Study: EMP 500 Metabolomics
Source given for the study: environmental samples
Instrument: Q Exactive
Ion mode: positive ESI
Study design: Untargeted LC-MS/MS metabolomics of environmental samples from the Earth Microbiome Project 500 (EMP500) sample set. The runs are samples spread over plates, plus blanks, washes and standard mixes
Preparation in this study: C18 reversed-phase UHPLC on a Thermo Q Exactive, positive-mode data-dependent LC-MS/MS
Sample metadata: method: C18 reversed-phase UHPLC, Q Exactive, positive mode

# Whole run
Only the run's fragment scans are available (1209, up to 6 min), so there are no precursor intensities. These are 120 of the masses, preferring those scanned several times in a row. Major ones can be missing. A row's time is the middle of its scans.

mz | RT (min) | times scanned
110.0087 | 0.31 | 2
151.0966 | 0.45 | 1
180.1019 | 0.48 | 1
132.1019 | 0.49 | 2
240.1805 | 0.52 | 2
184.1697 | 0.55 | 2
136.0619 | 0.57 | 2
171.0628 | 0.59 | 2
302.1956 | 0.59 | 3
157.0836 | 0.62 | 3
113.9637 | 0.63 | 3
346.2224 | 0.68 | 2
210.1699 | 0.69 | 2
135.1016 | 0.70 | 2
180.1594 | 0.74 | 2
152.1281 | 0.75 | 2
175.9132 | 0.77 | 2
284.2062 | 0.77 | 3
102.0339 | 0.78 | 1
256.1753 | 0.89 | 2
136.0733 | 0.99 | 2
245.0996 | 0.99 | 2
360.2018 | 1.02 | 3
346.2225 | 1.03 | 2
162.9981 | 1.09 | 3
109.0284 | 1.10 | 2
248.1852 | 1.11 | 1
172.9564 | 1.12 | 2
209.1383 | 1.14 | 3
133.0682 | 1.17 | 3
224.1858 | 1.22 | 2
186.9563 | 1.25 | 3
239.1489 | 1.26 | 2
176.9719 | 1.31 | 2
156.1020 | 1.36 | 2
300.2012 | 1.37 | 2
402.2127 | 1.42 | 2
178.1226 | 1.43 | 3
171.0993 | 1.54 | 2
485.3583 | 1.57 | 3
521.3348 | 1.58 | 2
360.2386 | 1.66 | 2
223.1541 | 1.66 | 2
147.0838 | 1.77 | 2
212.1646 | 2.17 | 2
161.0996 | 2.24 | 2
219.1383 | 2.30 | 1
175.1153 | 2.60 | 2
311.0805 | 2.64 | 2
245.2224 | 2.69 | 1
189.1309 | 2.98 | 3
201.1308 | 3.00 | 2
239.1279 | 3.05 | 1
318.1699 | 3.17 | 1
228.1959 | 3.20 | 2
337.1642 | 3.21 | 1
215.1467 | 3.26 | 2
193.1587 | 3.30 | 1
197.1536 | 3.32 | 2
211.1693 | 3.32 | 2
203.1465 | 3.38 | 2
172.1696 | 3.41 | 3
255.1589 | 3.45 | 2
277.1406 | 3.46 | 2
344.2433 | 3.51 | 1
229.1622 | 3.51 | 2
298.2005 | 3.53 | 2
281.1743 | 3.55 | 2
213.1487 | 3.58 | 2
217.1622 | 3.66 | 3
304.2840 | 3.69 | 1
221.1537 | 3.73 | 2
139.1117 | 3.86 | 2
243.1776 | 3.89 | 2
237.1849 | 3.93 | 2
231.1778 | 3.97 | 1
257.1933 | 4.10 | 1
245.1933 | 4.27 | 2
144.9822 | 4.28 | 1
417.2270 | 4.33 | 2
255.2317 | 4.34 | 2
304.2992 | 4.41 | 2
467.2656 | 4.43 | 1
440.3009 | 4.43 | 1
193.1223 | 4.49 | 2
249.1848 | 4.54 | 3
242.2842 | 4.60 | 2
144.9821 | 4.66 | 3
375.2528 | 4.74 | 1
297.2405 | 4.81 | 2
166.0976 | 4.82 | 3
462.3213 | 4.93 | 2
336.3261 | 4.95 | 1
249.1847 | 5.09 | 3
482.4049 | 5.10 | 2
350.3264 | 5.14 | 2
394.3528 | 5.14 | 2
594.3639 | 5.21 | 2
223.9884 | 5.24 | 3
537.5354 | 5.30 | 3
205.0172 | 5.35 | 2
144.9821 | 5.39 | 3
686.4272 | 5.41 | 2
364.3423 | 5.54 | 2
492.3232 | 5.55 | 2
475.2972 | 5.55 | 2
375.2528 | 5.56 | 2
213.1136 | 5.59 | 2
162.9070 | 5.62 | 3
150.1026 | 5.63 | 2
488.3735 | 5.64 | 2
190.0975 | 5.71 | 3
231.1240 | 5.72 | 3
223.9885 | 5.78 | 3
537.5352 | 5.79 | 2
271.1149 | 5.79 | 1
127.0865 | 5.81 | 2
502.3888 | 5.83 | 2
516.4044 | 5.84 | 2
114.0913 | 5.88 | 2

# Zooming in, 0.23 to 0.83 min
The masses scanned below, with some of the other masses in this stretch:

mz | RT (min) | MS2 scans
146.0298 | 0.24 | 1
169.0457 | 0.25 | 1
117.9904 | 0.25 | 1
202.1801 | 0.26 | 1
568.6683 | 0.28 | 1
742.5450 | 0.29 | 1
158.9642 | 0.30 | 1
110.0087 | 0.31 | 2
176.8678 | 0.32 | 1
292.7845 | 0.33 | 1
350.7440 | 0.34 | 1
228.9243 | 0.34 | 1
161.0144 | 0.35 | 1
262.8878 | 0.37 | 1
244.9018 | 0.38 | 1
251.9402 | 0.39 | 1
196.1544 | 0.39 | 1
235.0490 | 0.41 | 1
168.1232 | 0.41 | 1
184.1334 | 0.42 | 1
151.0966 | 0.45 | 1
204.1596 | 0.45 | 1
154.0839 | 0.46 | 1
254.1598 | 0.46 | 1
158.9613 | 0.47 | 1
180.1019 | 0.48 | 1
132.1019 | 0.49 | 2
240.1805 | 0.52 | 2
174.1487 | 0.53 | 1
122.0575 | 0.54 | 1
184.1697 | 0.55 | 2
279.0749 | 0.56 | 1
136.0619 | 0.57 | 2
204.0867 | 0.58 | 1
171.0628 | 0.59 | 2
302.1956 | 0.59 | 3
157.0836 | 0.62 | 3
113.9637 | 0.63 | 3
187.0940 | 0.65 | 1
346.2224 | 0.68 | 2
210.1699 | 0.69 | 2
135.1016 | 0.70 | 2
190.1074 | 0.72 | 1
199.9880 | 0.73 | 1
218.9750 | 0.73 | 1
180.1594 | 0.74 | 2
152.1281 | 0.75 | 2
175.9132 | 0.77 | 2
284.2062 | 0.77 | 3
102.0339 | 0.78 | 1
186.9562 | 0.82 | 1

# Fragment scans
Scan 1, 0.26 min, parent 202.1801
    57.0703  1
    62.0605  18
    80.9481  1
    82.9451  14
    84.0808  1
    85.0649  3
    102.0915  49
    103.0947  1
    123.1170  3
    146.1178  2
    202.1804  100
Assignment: C11H23NO2, seen as [M+H]+. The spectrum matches 4-Hydroxy-1-(2-hydroxyethyl)-2,2,6,6-tetramethylpiperidine, CC1(C)CC(O)CC(C)(C)N1CCO (MSI level 2).
Fragment ions: 62.0605 = C2H8NO+; 84.0808 = C5H10N+ tetrahydropyridinium (piperidine type); 85.0649 = C5H9O+; 102.0915 = C5H12NO+; 123.1170 = C9H15+; 146.1178 = C7H16NO2+; 202.1804 = precursor

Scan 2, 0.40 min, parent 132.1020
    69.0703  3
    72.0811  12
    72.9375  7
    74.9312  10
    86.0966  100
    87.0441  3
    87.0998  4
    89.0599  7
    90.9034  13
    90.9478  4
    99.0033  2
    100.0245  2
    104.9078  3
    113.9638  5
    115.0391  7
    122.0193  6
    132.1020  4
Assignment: Likely formula C6H13NO2 ([M+H]+, ion C6H14NO2+). Likely class: Carboxylic acids and derivatives. A better scan would help confirm this.
Chance of each structure for C6H13NO2 [M+H]+: Leucine, CC(C)CC(N)C(=O)O: 26%; Isoleucine, CCC(C)C(N)C(=O)O: 11%; Norleucine, CCCCC(N)C(=O)O: 5%; other: 58%
Fragment ions: 72.0811 = C4H10N+; 86.0966 = C5H12N+; 89.0599 = C4H9O2+; 132.1020 = precursor

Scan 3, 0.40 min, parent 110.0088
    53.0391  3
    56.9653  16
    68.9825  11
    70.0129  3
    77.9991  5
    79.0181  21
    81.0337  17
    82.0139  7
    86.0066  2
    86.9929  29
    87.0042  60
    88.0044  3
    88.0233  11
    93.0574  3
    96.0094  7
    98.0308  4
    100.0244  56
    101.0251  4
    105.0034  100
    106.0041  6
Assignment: Likely magnesium adduct ion: MgC3H4NO2+.

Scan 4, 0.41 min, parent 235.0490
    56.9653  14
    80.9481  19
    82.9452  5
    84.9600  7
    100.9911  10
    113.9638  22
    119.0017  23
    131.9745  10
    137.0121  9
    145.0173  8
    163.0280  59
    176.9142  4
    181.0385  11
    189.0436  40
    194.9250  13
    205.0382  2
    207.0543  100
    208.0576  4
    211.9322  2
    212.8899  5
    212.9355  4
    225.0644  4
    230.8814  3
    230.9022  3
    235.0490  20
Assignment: Reads as metal adduct ion.

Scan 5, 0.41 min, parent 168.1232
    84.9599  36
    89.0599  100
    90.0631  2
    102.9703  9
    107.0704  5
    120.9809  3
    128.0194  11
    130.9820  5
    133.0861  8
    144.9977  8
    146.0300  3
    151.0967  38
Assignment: Likely Triethylene glycol, OCCOCCOCCO (C6H14O4, [M+NH4]+). Likely class: Organooxygen compounds.
Chance of each structure for C6H14O4 [M+NH4]+: Triethylene glycol, OCCOCCOCCO: 81%; other: 19%
Fragment ions: 89.0599 = C4H9O2+ (piece *CCOCCO); 107.0704 = C4H11O3+ (piece *OCCOCCO); 133.0861 = C6H13O3+; 151.0967 = C6H15O4+

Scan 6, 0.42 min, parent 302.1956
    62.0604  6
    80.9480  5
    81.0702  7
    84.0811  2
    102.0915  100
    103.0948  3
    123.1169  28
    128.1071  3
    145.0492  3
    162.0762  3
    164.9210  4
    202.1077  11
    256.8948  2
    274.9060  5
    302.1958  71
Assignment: Tentatively CC1(C)CC(OC(=O)CCC(=O)O)CC(C)(C)N1CCO or a related isomer (C15H27NO5, [M+H]+).
Fragment ions: 62.0604 = C2H8NO+; 81.0702 = C6H9+; 102.0915 = C5H12NO+; 123.1169 = C9H15+; 202.1077 = C9H16NO4+; 302.1958 = precursor

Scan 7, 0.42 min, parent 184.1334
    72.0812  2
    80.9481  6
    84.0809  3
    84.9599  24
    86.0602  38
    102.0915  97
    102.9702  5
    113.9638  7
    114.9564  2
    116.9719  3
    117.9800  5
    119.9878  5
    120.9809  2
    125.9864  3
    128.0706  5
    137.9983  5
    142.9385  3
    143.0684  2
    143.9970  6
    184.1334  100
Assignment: Likely formula C10H17NO2 ([M+H]+, ion C10H18NO2+).
Fragment ions: 86.0602 = C4H8NO+; 102.0915 = C5H12NO+; 128.0706 = C6H10NO2+; 184.1334 = precursor

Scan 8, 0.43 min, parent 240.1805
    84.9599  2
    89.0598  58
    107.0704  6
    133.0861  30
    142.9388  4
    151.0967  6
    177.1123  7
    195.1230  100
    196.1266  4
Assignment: Likely 3,6,9,12-Tetraoxatetradecan-1-ol, CCOCCOCCOCCOCCO (C10H22O5, [M+NH4]+). Likely class: Organooxygen compounds.
Chance of each structure for C10H22O5 [M+NH4]+: 3,6,9,12-Tetraoxatetradecan-1-ol, CCOCCOCCOCCOCCO: 73%; other: 27%
Fragment ions: 89.0598 = C4H9O2+; 107.0704 = C4H11O3+ (piece *OCCOCCO); 151.0967 = C6H15O4+ (piece *OCCOCCOCCO); 177.1123 = C8H17O4+; 195.1230 = C8H19O5+

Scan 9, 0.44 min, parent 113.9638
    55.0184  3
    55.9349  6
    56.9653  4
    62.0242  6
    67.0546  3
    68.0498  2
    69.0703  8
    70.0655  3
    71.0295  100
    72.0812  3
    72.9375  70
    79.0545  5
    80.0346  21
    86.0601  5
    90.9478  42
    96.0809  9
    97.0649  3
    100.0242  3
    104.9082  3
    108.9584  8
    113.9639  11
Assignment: Likely iron adduct ion: FeC2H4NO+. A better scan would help confirm this.

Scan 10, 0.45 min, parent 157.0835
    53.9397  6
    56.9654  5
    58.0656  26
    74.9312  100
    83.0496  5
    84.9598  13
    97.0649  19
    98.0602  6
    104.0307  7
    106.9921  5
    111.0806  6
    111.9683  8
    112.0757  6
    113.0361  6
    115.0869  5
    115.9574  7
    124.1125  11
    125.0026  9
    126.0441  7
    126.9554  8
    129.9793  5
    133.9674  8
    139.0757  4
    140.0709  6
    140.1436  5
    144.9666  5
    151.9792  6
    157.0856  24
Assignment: Ion formula probably C6H14NaO3+. A better scan would help confirm this. Much of the strong signal is not assigned to this ion.

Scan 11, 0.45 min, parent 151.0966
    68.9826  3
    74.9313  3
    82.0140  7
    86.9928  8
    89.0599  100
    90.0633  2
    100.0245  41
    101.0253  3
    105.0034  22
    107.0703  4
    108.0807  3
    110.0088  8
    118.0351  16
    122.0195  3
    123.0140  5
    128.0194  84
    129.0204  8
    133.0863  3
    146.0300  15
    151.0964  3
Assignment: Appears at about the same time as scan 5, and together they fit one molecule, C6H14O4, as [M+NH4]+ there and [M+H]+ here. Likely Triethylene glycol, OCCOCCOCCO (C6H14O4, [M+H]+). Much of the strong signal is not assigned to this ion.

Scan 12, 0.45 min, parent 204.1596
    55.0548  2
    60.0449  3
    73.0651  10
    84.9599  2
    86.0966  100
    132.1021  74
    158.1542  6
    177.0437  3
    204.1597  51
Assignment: Likely formula C10H21NO3 ([M+H]+, ion C10H22NO3+). Likely class: Carboxylic acids and derivatives.
Chance of each structure for C10H21NO3 [M+H]+: CC(C)CC(NC(C)(C)CO)C(=O)O (in silico): 15%; other: 85%
Fragment ions: 73.0651 = C4H9O+; 86.0966 = C5H12N+; 132.1021 = C6H14NO2+; 158.1542 = C9H20NO+; 204.1597 = precursor

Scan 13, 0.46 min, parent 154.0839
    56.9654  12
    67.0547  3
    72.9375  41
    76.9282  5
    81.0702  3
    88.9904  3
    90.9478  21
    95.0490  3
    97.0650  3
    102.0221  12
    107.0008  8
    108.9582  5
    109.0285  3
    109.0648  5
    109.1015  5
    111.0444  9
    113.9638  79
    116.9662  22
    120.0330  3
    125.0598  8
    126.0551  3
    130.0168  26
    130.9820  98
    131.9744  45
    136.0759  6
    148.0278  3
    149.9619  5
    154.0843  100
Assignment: Comes out with scan 2, and together they fit one molecule, C6H13NO2, as [M+H]+ there and [M+Na]+ here. So this ion is probably C6H13NNaO2+.

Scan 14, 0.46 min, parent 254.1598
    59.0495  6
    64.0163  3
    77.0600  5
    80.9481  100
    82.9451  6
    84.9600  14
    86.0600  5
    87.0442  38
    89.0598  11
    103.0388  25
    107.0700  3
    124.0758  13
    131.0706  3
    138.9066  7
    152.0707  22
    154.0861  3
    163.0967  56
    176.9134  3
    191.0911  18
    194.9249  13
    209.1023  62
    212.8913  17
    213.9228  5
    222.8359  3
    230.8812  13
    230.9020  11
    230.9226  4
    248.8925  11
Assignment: Ion formula probably C10H24NO6+.
Fragment ions: 59.0495 = C3H7O+; 77.0600 = C3H9O2+; 87.0442 = C4H7O2+; 89.0598 = C4H9O2+; 103.0388 = C4H7O3+; 152.0707 = C8H10NO2+; 163.0967 = C7H15O4+; 191.0911 = C8H15O5+; 209.1023 = C8H17O6+

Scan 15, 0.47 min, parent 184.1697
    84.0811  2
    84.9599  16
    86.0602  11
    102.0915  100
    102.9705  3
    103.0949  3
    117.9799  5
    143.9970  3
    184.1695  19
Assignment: Likely formula C11H21NO ([M+H]+, ion C11H22NO+).
Fragment ions: 86.0602 = C4H8NO+; 102.0915 = C5H12NO+; 184.1695 = precursor

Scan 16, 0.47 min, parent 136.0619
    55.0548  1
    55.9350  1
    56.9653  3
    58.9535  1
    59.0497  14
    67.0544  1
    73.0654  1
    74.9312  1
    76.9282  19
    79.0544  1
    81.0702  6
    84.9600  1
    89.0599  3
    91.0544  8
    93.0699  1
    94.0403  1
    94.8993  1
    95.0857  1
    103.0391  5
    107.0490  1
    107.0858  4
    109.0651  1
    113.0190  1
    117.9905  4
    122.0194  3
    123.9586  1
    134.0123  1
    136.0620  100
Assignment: Ion formula probably C5H6N5+.

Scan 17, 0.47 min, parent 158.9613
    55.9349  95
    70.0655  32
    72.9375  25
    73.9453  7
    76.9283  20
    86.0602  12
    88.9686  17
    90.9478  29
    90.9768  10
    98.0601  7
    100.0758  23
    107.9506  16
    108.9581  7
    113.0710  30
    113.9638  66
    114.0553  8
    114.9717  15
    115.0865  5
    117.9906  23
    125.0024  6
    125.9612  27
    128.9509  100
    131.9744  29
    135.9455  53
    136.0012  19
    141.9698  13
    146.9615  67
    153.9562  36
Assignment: Reads as salt cluster ion.

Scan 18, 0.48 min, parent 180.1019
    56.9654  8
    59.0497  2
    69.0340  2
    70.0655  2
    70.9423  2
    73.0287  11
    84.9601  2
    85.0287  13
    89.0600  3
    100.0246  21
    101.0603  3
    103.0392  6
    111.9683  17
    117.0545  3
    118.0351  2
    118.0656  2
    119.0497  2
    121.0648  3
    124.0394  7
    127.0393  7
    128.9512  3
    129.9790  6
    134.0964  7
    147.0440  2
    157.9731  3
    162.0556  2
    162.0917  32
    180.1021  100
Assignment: Likely formula C10H13NO2 ([M+H]+, ion C10H14NO2+).
Fragment ions: 59.0497 = C3H7O+; 69.0340 = C4H5O+; 70.0655 = C4H8N+; 73.0287 = C3H5O2+; 85.0287 = C4H5O2+; 101.0603 = C5H9O2+; 118.0656 = C8H8N+; 119.0497 = C8H7O+; 121.0648 = C8H9O+; 124.0394 = C6H6NO2+; 134.0964 = C9H12N+; 162.0917 = C10H12NO+; 180.1021 = precursor

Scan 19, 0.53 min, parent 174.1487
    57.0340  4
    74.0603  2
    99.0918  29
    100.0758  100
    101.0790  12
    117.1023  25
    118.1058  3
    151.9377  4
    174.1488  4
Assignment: The ion is C9H20NO2+.
Fragment ions: 100.0758 = C5H10NO+; 174.1488 = precursor

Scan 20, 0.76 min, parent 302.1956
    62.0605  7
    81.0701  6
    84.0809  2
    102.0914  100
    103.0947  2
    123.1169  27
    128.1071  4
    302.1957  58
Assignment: [M+H]+ of C15H27NO5; best candidate, uncertain: CC1(C)CC(OC(=O)CCC(=O)O)CC(C)(C)N1CCO.
Chance of each structure for C15H27NO5 [M+H]+: CC1(C)CC(OC(=O)CCC(=O)O)CC(C)(C)N1CCO: 66%; CC1(C)CC(O)CC(C)(C)N1CCOC(=O)CCC(=O)O: 5%; CCON1C(C)(C)CC(OC(=O)CCC(=O)O)CC1(C)C: 4%; CC(O)N1C(C)(C)CC(OC(=O)CCC(=O)O)CC1(C)C: 3%; other: 22%
Fragment ions: 62.0605 = C2H8NO+; 81.0701 = C6H9+; 102.0914 = C5H12NO+; 123.1169 = C9H15+; 302.1957 = precursor

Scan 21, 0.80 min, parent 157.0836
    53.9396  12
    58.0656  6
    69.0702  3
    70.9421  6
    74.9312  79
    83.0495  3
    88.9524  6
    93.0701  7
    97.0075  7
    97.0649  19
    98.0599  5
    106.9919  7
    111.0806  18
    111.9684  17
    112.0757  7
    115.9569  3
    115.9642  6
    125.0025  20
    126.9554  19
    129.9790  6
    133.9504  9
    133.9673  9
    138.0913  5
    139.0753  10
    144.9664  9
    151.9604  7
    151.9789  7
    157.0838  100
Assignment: Ion formula probably C6H14NaO3+. A better scan would help confirm this.

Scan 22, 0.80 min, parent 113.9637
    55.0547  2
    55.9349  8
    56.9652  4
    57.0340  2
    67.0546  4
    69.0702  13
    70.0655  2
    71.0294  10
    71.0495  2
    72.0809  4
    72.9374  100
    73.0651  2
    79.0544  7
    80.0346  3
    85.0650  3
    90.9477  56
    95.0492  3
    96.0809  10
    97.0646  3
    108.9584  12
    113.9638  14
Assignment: Likely iron adduct ion: FeC2H4NO+.

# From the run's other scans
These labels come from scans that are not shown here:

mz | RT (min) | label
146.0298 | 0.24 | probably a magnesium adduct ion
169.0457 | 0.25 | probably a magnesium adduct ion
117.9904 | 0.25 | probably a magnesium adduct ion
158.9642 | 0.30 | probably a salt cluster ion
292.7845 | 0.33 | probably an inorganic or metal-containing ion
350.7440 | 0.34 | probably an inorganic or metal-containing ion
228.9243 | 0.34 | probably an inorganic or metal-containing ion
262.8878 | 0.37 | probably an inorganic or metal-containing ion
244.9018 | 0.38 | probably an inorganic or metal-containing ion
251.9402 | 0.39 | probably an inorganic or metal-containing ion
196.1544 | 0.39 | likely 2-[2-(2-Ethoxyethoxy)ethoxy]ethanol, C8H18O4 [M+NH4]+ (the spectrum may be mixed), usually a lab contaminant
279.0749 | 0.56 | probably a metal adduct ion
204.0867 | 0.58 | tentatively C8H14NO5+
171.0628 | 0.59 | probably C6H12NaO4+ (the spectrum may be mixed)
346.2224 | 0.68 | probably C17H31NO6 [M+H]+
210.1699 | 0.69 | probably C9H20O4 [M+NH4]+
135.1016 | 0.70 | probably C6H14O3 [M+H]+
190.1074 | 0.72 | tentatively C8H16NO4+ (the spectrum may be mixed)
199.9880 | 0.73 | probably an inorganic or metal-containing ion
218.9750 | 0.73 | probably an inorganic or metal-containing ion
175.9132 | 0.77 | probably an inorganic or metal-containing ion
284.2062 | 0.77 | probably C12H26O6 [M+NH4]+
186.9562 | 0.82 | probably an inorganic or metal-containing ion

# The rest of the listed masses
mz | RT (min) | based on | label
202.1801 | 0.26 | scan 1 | putatively 4-Hydroxy-1-(2-hydroxyethyl)-2,2,6,6-tetramethylpiperidine, C11H23NO2 [M+H]+, usually a lab contaminant
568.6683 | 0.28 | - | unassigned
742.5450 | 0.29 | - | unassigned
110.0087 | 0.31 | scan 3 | probably a magnesium adduct ion
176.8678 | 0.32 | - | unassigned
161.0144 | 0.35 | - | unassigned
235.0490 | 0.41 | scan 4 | probably a metal adduct ion
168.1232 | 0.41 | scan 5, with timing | probably [M+NH4]+ of the molecule that gives 151.0966 (likely Triethylene glycol), usually a lab contaminant
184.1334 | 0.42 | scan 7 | probably C10H17NO2 [M+H]+
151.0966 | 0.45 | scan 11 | likely Triethylene glycol, C6H14O4 [M+H]+ (the spectrum may be mixed), usually a lab contaminant
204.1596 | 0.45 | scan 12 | probably C10H21NO3 [M+H]+
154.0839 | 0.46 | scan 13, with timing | probably [M+Na]+ of the molecule that gives 132.1019 (C6H13NO2)
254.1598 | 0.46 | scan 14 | tentatively C10H24NO6+
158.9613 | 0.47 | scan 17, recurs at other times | probably a salt cluster ion (perhaps background, or a peak's tail)
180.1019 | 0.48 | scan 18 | probably C10H13NO2 [M+H]+
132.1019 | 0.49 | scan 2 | probably C6H13NO2 [M+H]+
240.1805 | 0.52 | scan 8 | likely 3,6,9,12-Tetraoxatetradecan-1-ol, C10H22O5 [M+NH4]+, usually a lab contaminant
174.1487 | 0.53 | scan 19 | C9H20NO2+
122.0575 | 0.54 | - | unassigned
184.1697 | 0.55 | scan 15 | probably C11H21NO [M+H]+
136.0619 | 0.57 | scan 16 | tentatively C5H6N5+
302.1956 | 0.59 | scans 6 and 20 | tentatively CC1(C)CC(OC(=O)CCC(=O)O)CC(C)(C)N1CCO or an isomer, C15H27NO5 [M+H]+, usually a lab contaminant
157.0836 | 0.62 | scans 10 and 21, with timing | probably [M+Na]+ of the molecule that gives 135.1016 (C6H14O3)
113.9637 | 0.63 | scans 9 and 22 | probably an iron adduct ion
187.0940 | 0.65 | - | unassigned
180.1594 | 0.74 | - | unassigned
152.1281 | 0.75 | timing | probably [M+NH4]+ of the molecule that gives 135.1016 (C6H14O3)
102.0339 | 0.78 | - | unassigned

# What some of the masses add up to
- At 0.45 min, 2 masses probably come from one molecule, likely Triethylene glycol (C6H14O4), usually a lab contaminant: 151.0966 [M+H]+ and 168.1232 [M+NH4]+.
- At 0.49 min, 2 masses probably come from one molecule, C6H13NO2: 132.1019 [M+H]+ and 154.0839 [M+Na]+.
- At 0.70 min, 3 masses probably come from one molecule, C6H14O3: 135.1016 [M+H]+, 157.0836 [M+Na]+ and 152.1281 [M+NH4]+.